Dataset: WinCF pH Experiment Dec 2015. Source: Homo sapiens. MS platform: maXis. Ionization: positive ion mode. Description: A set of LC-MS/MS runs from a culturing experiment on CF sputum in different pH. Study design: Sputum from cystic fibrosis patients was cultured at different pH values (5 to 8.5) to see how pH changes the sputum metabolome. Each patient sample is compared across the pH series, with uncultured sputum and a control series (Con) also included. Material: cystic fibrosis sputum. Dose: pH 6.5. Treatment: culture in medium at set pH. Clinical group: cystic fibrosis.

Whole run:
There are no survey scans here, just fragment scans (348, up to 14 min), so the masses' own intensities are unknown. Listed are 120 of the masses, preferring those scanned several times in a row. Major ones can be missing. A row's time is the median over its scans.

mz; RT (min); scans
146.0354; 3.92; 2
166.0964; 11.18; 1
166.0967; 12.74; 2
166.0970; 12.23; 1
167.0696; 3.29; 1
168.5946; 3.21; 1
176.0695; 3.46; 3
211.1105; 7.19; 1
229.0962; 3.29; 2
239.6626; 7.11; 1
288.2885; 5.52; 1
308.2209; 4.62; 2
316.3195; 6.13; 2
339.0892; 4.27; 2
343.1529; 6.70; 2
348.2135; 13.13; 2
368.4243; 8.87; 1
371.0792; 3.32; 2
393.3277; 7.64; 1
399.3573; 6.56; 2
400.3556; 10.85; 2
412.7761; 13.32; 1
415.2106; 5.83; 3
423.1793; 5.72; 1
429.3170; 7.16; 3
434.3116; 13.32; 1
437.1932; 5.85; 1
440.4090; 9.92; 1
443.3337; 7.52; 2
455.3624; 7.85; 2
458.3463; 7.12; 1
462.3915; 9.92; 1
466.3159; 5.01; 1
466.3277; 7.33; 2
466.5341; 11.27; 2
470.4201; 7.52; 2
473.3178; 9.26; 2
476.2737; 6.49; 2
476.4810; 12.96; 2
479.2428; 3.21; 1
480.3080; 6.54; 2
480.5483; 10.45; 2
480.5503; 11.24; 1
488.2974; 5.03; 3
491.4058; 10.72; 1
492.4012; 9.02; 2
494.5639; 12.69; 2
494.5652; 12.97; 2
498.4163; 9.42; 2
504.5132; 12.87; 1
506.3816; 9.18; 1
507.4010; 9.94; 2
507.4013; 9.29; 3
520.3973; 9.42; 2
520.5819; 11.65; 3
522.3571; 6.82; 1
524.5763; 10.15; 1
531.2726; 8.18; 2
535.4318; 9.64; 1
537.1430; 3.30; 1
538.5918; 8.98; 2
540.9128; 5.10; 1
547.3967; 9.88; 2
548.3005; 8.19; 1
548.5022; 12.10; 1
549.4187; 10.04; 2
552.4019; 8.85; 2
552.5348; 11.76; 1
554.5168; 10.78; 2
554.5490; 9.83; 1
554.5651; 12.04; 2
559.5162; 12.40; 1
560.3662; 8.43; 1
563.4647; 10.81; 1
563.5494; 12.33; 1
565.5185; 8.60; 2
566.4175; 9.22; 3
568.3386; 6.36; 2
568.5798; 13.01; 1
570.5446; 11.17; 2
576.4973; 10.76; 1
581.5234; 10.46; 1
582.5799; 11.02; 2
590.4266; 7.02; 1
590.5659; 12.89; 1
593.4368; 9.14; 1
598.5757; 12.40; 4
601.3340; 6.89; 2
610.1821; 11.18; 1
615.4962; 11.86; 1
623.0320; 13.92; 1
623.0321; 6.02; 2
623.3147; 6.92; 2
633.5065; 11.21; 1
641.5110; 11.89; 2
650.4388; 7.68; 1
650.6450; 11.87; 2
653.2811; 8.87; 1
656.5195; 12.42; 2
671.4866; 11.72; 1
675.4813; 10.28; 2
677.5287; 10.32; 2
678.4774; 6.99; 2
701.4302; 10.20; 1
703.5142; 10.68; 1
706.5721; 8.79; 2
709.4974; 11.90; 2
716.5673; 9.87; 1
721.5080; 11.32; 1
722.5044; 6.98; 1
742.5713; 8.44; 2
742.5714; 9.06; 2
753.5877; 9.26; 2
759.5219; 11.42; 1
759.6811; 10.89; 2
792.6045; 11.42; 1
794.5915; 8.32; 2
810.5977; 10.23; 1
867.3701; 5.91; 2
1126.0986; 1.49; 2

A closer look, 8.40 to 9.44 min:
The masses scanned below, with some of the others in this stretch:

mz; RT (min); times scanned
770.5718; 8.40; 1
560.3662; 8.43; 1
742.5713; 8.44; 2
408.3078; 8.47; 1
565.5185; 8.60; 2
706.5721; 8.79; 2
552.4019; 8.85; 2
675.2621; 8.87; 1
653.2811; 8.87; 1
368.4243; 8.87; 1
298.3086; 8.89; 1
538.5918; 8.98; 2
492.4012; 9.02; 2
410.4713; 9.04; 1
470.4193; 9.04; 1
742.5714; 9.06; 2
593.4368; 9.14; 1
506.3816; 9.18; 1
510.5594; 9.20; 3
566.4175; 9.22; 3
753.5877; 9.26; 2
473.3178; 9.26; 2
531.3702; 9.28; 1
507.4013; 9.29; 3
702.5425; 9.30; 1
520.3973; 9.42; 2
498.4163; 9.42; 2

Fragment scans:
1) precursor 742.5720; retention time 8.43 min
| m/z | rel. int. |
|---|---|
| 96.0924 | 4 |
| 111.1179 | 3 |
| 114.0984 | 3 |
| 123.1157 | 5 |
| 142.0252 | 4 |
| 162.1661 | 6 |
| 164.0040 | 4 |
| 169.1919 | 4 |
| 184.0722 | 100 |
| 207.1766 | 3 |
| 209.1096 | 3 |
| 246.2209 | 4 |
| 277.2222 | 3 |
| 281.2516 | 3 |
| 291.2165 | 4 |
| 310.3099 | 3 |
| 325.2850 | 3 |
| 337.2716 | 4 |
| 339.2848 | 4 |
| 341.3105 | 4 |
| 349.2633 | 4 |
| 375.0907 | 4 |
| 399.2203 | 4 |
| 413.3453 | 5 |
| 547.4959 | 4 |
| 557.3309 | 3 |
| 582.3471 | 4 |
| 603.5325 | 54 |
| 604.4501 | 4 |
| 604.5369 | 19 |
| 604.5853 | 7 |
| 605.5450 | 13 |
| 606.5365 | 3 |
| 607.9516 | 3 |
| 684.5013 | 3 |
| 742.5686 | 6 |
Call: Probably PC O-34:3, C42H80NO7P, as [M+H]+.
Annotated peaks:
- m/z 123.1157 C9H15+
- m/z 142.0252 C2H9NO4P+
- m/z 184.0722 C5H15NO4P+
- m/z 603.5325 C39H71O4+
- m/z 605.5450 C39H73O4+
- m/z 742.5686 C42H81NO7P+ precursor

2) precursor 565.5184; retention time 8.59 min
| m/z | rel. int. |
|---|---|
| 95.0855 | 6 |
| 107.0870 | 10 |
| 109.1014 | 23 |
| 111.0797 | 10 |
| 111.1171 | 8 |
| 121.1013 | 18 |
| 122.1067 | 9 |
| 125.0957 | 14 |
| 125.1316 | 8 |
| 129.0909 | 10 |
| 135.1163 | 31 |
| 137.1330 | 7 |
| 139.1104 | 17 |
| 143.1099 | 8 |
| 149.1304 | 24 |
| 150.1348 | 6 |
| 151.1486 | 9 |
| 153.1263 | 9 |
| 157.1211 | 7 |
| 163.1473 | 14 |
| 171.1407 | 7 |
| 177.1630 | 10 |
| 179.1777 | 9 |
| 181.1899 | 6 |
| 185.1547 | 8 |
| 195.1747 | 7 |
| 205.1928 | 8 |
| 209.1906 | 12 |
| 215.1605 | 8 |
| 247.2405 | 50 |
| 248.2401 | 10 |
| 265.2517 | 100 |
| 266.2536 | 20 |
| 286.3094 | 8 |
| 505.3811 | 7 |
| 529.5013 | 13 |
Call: Ion formula C36H69O4+; adduct and structure open. Likely class: Fatty Acyls.
Annotated peaks:
- m/z 95.0855 C7H11+
- m/z 109.1014 C8H13+
- m/z 111.0797 C7H11O+
- m/z 111.1171 C8H15+
- m/z 121.1013 C9H13+
- m/z 125.0957 C8H13O+
- m/z 125.1316 C9H17+
- m/z 129.0909 C7H13O2+
- m/z 135.1163 C10H15+
- m/z 137.1330 C10H17+
- m/z 139.1104 C9H15O+
- m/z 151.1486 C11H19+
- m/z 153.1263 C10H17O+
- m/z 157.1211 C9H17O2+
- m/z 163.1473 C12H19+
- m/z 177.1630 C13H21+
- m/z 179.1777 C13H23+
- m/z 195.1747 C13H23O+
- m/z 205.1928 C15H25+
- m/z 209.1906 C14H25O+
- m/z 247.2405 C18H31+
- m/z 265.2517 C18H33O+

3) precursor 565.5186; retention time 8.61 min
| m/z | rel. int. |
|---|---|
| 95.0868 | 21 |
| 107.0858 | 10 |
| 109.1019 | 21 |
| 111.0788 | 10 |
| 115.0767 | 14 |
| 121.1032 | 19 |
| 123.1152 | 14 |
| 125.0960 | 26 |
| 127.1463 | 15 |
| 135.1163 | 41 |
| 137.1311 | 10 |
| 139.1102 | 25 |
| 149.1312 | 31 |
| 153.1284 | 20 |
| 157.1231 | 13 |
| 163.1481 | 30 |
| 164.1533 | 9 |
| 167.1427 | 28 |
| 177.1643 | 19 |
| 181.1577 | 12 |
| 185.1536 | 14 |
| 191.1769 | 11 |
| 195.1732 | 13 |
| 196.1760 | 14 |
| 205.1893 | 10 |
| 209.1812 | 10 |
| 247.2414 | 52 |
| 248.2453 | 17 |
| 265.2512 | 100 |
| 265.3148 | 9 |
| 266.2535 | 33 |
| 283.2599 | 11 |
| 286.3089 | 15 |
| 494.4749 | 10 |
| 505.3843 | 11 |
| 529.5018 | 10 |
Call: Ion formula C36H69O4+; adduct and structure open. Likely class: Fatty Acyls.
Annotated peaks:
- m/z 107.0858 C8H11+
- m/z 109.1019 C8H13+
- m/z 123.1152 C9H15+
- m/z 125.0960 C8H13O+
- m/z 135.1163 C10H15+
- m/z 137.1311 C10H17+
- m/z 139.1102 C9H15O+
- m/z 149.1312 C11H17+
- m/z 163.1481 C12H19+
- m/z 167.1427 C11H19O+
- m/z 177.1643 C13H21+
- m/z 181.1577 C12H21O+
- m/z 185.1536 C11H21O2+
- m/z 195.1732 C13H23O+
- m/z 247.2414 C18H31+
- m/z 265.2512 C18H33O+

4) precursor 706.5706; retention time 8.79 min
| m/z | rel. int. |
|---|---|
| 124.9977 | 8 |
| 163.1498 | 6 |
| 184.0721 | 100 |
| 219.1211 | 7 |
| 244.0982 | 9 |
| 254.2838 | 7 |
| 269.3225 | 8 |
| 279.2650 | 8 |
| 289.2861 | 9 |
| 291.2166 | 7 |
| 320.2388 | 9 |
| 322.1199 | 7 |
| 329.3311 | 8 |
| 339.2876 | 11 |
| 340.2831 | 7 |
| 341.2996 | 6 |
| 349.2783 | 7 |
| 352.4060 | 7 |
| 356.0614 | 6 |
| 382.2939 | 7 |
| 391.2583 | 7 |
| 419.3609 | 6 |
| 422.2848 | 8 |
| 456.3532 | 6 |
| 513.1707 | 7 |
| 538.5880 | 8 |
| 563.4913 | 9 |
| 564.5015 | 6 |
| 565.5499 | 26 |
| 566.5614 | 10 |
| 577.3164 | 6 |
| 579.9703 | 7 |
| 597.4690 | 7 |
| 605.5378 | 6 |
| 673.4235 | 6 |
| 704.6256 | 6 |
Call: Best ion formula, uncertain: C39H81NO7P+. Likely class: Glycerophospholipids.
Annotated peaks:
- m/z 184.0721 C5H15NO4P+
- m/z 254.2838 C17H36N+
- m/z 289.2861 C21H37+
- m/z 339.2876 C21H39O3+
- m/z 340.2831 C20H38NO3+
- m/z 382.2939 C22H40NO4+
- m/z 391.2583 C20H40O5P+
- m/z 419.3609 C24H52O3P+
- m/z 538.5880 C36H76NO+
- m/z 565.5499 C37H73O3+

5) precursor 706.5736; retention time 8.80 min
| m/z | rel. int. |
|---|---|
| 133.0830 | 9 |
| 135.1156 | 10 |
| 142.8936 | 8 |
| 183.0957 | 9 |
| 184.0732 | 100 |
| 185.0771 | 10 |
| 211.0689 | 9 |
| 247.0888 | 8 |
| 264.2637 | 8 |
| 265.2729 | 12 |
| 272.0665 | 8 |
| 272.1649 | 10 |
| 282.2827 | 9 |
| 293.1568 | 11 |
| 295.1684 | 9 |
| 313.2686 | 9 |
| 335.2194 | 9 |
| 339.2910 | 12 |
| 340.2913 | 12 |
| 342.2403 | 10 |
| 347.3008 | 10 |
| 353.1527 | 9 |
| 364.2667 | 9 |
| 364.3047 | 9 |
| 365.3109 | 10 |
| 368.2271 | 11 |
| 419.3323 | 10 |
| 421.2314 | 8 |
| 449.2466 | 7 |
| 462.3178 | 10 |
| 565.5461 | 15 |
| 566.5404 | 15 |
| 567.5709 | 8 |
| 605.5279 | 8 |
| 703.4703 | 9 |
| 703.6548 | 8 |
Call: Lipid: PC O-31:0 (C39H80NO7P, [M+H]+).
Annotated peaks:
- m/z 135.1156 C10H15+
- m/z 184.0732 C5H15NO4P+
- m/z 272.1649 C17H22NO2+
- m/z 335.2194 C20H31O4+
- m/z 339.2910 C24H37N+•
- m/z 567.5709 C37H75O3+

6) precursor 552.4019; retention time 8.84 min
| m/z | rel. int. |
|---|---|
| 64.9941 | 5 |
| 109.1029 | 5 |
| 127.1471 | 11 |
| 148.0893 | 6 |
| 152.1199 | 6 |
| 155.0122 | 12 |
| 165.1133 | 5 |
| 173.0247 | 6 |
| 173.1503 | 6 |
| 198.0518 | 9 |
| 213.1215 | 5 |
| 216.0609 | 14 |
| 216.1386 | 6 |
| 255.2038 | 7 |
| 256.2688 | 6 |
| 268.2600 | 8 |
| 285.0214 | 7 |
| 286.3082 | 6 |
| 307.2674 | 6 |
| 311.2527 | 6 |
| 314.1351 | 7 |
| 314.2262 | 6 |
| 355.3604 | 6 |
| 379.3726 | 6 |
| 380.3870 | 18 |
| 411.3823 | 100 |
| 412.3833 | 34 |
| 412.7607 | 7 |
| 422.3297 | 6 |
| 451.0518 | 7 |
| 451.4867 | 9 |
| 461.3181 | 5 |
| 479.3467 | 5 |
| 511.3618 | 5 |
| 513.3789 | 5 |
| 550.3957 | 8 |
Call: Lipid: LPE 23:0 (C28H58NO7P, [M+H]+).
Annotated peaks:
- m/z 127.1471 C9H19+
- m/z 198.0518 C5H13NO5P+
- m/z 216.0609 C5H15NO6P+
- m/z 216.1386 C14H18NO+
- m/z 286.3082 C18H40NO+
- m/z 314.1351 C11H25NO7P+
- m/z 380.3870 C25H50NO+
- m/z 411.3823 C26H51O3+
- m/z 479.3467 C25H52O6P+ loss of C3H7NO

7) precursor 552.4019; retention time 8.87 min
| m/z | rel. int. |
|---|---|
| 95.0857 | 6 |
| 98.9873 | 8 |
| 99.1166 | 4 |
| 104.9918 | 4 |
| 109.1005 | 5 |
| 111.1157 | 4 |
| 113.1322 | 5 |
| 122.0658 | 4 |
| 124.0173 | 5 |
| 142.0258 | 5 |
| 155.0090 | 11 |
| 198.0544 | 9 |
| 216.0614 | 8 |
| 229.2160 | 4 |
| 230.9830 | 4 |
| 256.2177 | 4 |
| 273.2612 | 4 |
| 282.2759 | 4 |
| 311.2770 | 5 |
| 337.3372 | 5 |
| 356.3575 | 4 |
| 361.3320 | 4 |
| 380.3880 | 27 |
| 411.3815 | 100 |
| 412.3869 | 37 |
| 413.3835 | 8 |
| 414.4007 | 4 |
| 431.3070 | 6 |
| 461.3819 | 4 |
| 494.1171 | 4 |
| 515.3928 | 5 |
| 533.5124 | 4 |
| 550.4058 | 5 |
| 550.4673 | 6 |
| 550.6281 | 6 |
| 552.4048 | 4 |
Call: Level 3: LPE 23:0 | C28H58NO7P | [M+H]+. The spectrum gives chain length, not branching or attachment site.
Annotated peaks:
- m/z 95.0857 C7H11+
- m/z 99.1166 C7H15+
- m/z 109.1005 C8H13+
- m/z 113.1322 C8H17+
- m/z 142.0258 C2H9NO4P+
- m/z 155.0090 C3H8O5P+
- m/z 216.0614 C5H15NO6P+
- m/z 380.3880 C25H50NO+
- m/z 411.3815 C26H51O3+
- m/z 552.4048 C28H59NO7P+ precursor

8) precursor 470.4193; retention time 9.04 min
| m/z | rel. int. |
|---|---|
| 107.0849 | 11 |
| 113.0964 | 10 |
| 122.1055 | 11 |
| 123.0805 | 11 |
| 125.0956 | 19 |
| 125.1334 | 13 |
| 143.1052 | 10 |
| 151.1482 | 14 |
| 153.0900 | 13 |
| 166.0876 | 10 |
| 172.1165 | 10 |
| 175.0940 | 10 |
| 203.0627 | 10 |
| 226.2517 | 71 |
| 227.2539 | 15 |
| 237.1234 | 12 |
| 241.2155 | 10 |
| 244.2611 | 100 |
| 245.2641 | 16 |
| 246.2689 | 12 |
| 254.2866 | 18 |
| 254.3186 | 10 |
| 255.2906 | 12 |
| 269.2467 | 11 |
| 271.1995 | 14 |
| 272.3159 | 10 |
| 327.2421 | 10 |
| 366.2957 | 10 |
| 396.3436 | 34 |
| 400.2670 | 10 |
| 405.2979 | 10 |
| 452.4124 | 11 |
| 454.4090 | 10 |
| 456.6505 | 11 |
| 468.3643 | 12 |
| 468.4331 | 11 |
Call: Best ion formula, uncertain: C28H56NO4+.
Annotated peaks:
- m/z 107.0849 C8H11+
- m/z 113.0964 C7H13O+
- m/z 123.0805 C8H11O+
- m/z 125.0956 C8H13O+
- m/z 143.1052 C8H15O2+
- m/z 151.1482 C11H19+
- m/z 153.0900 C9H13O2+
- m/z 226.2517 C15H32N+
- m/z 241.2155 C15H29O2+
- m/z 244.2611 C15H34NO+
- m/z 269.2467 C17H33O2+
- m/z 396.3436 C24H46NO3+ loss of C4H10O

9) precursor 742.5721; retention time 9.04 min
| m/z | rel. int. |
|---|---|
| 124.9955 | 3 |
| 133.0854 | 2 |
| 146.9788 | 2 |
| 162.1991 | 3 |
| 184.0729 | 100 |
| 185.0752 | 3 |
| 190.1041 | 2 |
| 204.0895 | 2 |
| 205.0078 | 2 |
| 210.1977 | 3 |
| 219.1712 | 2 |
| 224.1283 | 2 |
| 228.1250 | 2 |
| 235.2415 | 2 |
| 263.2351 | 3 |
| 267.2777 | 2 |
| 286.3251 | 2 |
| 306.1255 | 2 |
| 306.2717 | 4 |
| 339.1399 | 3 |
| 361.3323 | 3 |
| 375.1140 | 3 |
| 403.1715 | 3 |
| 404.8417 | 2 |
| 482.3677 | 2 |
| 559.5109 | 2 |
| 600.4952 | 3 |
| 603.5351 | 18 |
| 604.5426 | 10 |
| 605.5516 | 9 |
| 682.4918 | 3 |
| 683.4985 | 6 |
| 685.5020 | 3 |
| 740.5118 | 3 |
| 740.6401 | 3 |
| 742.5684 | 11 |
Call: C42H81NO7P+; most likely C42H80NO7P as [M+H]+. No structure assigned. Likely class: Glycerophospholipids.
Annotated peaks:
- m/z 184.0729 C5H15NO4P+
- m/z 603.5351 C39H71O4+
- m/z 604.5426 C35H75NO4P+
- m/z 605.5516 C39H73O4+
- m/z 683.4985 C39H72O7P+ loss of C3H9N
- m/z 742.5684 C42H81NO7P+ precursor

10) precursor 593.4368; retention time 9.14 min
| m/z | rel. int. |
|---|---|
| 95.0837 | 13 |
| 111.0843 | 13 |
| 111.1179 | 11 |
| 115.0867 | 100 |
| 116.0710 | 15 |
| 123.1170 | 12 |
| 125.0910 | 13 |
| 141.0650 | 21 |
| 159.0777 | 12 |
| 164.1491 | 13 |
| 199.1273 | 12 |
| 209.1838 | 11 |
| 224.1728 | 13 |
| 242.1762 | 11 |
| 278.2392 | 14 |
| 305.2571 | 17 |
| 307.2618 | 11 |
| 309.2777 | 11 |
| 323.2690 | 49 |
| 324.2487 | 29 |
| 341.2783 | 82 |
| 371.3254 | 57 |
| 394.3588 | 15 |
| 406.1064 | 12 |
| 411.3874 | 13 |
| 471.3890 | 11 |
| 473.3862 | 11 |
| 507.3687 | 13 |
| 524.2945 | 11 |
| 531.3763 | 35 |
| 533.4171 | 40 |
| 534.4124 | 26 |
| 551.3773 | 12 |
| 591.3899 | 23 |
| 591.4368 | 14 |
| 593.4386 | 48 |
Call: Losses from the precursor: C2H4O2 to 533.4171. Fragments with one fitting formula: 141.0650 C6H9N2O2+, 123.1170 C9H15+, 116.0710 C5H10NO2+, 115.0867 C5H11N2O+.

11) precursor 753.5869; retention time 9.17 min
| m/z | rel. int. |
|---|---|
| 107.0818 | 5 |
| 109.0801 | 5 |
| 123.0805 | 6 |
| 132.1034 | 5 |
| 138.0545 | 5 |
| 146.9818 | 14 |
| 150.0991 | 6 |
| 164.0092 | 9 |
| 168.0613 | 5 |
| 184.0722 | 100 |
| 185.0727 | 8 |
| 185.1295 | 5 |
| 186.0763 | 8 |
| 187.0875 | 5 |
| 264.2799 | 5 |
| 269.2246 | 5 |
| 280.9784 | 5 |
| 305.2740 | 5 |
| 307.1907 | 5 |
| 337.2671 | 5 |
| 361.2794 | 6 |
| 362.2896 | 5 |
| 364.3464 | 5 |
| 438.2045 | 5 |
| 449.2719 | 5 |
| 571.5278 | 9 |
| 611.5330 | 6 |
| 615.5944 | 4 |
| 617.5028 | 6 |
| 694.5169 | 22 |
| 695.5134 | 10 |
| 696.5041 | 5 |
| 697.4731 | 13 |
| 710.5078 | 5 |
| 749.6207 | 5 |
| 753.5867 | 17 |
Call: C43H82N2O6P+; most likely C43H81N2O6P as [M+H]+. No structure assigned.
Annotated peaks:
- m/z 107.0818 C3H11N2O2+
- m/z 123.0805 C8H11O+
- m/z 138.0545 C7H8NO2+
- m/z 164.0092 C4H7NO4P+
- m/z 184.0722 C5H15NO4P+
- m/z 269.2246 C20H29+
- m/z 694.5169 C40H73NO6P+ loss of C3H9N
- m/z 695.5134 C39H72N2O6P+ loss of C4H10
- m/z 753.5867 C43H82N2O6P+ precursor

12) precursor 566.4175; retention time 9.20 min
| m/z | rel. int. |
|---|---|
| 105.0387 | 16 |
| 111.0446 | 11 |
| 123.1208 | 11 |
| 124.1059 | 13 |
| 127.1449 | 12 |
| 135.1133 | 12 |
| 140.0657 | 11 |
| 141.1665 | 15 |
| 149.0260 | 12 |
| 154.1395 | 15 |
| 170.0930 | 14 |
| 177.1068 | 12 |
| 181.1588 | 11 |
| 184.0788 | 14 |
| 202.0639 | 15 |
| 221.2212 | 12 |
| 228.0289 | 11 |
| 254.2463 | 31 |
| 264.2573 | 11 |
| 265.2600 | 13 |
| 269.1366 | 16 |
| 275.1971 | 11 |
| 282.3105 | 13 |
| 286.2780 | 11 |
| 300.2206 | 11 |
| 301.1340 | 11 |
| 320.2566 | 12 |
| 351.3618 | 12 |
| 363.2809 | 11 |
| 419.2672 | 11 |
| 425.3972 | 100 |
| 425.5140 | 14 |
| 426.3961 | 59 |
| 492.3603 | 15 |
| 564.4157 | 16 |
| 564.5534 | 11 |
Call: Best ion formula, uncertain: C29H61NO7P+. This scan alone may not settle the call.

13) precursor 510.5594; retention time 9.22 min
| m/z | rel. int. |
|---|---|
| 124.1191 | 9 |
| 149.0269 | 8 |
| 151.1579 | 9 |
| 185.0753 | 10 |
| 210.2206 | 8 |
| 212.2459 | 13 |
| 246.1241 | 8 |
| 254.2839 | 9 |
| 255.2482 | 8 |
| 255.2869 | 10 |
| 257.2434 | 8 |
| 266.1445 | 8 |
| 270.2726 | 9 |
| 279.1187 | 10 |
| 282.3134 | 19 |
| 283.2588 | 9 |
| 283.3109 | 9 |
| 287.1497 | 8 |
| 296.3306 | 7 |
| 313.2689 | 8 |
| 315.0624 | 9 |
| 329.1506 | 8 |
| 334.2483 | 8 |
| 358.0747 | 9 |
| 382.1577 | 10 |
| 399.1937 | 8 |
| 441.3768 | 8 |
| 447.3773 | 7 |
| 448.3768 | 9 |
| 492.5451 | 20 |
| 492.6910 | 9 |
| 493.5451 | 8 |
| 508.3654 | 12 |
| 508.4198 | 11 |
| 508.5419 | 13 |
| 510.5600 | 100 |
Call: Best ion formula, uncertain: C34H72NO+.

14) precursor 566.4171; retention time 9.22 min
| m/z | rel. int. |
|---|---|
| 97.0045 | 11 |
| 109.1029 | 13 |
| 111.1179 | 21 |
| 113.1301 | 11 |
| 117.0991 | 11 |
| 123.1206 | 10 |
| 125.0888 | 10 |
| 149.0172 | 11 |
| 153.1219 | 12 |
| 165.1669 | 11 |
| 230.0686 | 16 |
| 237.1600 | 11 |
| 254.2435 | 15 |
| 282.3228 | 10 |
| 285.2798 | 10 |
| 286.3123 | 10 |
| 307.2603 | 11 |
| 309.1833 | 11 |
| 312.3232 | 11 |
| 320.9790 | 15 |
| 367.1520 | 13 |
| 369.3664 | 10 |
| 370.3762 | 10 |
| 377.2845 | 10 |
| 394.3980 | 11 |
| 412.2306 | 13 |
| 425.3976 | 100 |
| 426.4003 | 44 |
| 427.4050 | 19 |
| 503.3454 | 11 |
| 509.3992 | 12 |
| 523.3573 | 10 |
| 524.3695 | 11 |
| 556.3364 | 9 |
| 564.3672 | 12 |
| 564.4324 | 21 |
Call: [M+H]+ of LPE 24:0, C29H60NO7P (rule-based lipid annotation).
Annotated peaks:
- m/z 97.0045 CH6O3P+
- m/z 230.0686 C10H15O4P+•
- m/z 237.1600 C11H26O3P+
- m/z 307.2603 C20H35O2+
- m/z 312.3232 C20H42NO+
- m/z 425.3976 C27H53O3+
- m/z 503.3454 C27H52O6P+
- m/z 524.3695 C26H55NO7P+ loss of C3H6

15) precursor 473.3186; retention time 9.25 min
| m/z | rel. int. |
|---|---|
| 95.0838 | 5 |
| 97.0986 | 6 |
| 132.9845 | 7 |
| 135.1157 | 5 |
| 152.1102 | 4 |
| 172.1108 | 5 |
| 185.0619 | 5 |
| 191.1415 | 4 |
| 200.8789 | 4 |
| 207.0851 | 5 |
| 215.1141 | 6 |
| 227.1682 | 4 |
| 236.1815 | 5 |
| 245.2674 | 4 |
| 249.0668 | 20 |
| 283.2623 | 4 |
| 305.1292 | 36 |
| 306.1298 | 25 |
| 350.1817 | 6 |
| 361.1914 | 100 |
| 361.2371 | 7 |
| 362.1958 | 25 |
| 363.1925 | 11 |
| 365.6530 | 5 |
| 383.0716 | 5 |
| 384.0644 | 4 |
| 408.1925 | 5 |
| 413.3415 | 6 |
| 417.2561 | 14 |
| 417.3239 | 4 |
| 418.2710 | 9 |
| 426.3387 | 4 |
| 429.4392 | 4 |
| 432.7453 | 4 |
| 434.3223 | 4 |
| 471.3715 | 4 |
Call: Losses from the precursor: C4H8 to 417.2561. Fragments with one fitting formula: 135.1157 C10H15+.

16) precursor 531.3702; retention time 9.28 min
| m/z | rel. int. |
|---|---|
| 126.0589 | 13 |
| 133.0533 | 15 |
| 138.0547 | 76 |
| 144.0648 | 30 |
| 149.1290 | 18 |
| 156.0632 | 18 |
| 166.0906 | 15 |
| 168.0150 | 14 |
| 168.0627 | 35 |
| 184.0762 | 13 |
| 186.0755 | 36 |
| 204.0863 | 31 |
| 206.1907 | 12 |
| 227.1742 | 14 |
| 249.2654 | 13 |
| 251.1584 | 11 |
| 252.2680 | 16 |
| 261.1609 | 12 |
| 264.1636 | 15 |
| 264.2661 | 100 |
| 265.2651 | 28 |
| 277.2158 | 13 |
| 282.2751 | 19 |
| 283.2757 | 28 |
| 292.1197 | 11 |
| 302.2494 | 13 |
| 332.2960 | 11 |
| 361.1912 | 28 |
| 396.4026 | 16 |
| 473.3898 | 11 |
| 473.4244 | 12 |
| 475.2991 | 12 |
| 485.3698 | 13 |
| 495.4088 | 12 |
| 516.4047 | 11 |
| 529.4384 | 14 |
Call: Fragments with one fitting formula: 144.0648 C6H10NO3+.

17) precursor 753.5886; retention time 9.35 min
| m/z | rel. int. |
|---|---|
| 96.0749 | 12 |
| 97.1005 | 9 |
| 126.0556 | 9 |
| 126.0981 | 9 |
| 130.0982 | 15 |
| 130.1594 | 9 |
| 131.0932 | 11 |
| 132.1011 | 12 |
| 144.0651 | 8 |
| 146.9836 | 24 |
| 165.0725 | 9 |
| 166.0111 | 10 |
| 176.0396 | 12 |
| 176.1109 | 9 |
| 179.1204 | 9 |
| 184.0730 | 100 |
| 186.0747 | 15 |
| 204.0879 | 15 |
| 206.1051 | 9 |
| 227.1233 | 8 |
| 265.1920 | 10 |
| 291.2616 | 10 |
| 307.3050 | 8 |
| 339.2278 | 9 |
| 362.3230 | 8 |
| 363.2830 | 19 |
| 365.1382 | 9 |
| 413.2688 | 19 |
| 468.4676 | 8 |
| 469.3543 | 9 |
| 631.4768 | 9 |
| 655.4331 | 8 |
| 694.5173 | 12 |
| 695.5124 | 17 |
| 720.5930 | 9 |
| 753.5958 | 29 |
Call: Best ion formula, uncertain: C43H82N2O6P+.
Annotated peaks:
- m/z 97.1005 C7H13+
- m/z 126.0556 C6H8NO2+
- m/z 130.1594 C8H20N+
- m/z 132.1011 C6H14NO2+
- m/z 144.0651 C6H10NO3+
- m/z 146.9836 C4H4O4P+
- m/z 184.0730 C5H15NO4P+
- m/z 204.0879 C11H12N2O2+•
- m/z 265.1920 C13H30O3P+
- m/z 291.2616 C15H35N2O3+
- m/z 469.3543 C26H50N2O3P+
- m/z 631.4768 C34H68N2O6P+
- m/z 694.5173 C40H73NO6P+ loss of C3H9N
- m/z 695.5124 C39H72N2O6P+ loss of C4H10
- m/z 753.5958 C43H82N2O6P+ precursor

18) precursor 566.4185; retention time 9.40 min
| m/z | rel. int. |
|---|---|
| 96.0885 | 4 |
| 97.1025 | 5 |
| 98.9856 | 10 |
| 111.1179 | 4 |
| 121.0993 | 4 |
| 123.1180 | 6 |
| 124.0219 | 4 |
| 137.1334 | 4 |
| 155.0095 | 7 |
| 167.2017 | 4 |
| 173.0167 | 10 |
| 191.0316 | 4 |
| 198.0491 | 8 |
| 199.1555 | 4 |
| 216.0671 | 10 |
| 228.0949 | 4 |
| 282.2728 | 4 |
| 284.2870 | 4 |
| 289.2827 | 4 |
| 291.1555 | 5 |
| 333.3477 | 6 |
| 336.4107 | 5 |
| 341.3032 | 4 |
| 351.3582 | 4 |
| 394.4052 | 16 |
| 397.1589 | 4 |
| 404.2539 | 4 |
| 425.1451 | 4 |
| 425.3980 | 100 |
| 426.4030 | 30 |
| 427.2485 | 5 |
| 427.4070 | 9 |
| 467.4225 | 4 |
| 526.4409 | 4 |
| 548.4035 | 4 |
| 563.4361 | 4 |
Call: Best ion formula, uncertain: C29H61NO7P+. This scan alone may not settle the call.
Annotated peaks:
- m/z 155.0095 C3H8O5P+
- m/z 341.3032 C21H41O3+
- m/z 394.4052 C26H52NO+
- m/z 425.3980 C27H53O3+

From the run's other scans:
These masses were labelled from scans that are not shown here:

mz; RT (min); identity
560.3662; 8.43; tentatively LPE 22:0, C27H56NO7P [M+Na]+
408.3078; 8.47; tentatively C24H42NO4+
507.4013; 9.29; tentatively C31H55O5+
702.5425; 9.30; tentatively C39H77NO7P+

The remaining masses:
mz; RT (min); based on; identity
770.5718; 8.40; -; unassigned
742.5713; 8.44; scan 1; likely PC O-34:3, C42H80NO7P [M+H]+
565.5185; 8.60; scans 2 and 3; C36H69O4+
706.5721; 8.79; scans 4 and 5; PC O-31:0, C39H80NO7P [M+H]+
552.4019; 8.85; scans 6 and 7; LPE 23:0, C28H58NO7P [M+H]+
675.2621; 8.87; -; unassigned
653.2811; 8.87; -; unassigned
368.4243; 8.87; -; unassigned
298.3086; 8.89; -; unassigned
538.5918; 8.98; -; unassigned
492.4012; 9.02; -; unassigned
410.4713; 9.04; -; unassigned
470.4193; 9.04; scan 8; tentatively C28H56NO4+
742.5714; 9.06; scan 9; probably C42H80NO7P [M+H]+
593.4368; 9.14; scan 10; unassigned
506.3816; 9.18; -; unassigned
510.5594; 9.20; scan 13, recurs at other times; tentatively C34H72NO+ (perhaps background, or a peak's tail)
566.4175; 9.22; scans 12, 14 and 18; LPE 24:0, C29H60NO7P [M+H]+
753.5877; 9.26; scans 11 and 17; probably C43H81N2O6P [M+H]+
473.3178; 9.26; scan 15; unassigned
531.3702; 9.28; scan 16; unassigned
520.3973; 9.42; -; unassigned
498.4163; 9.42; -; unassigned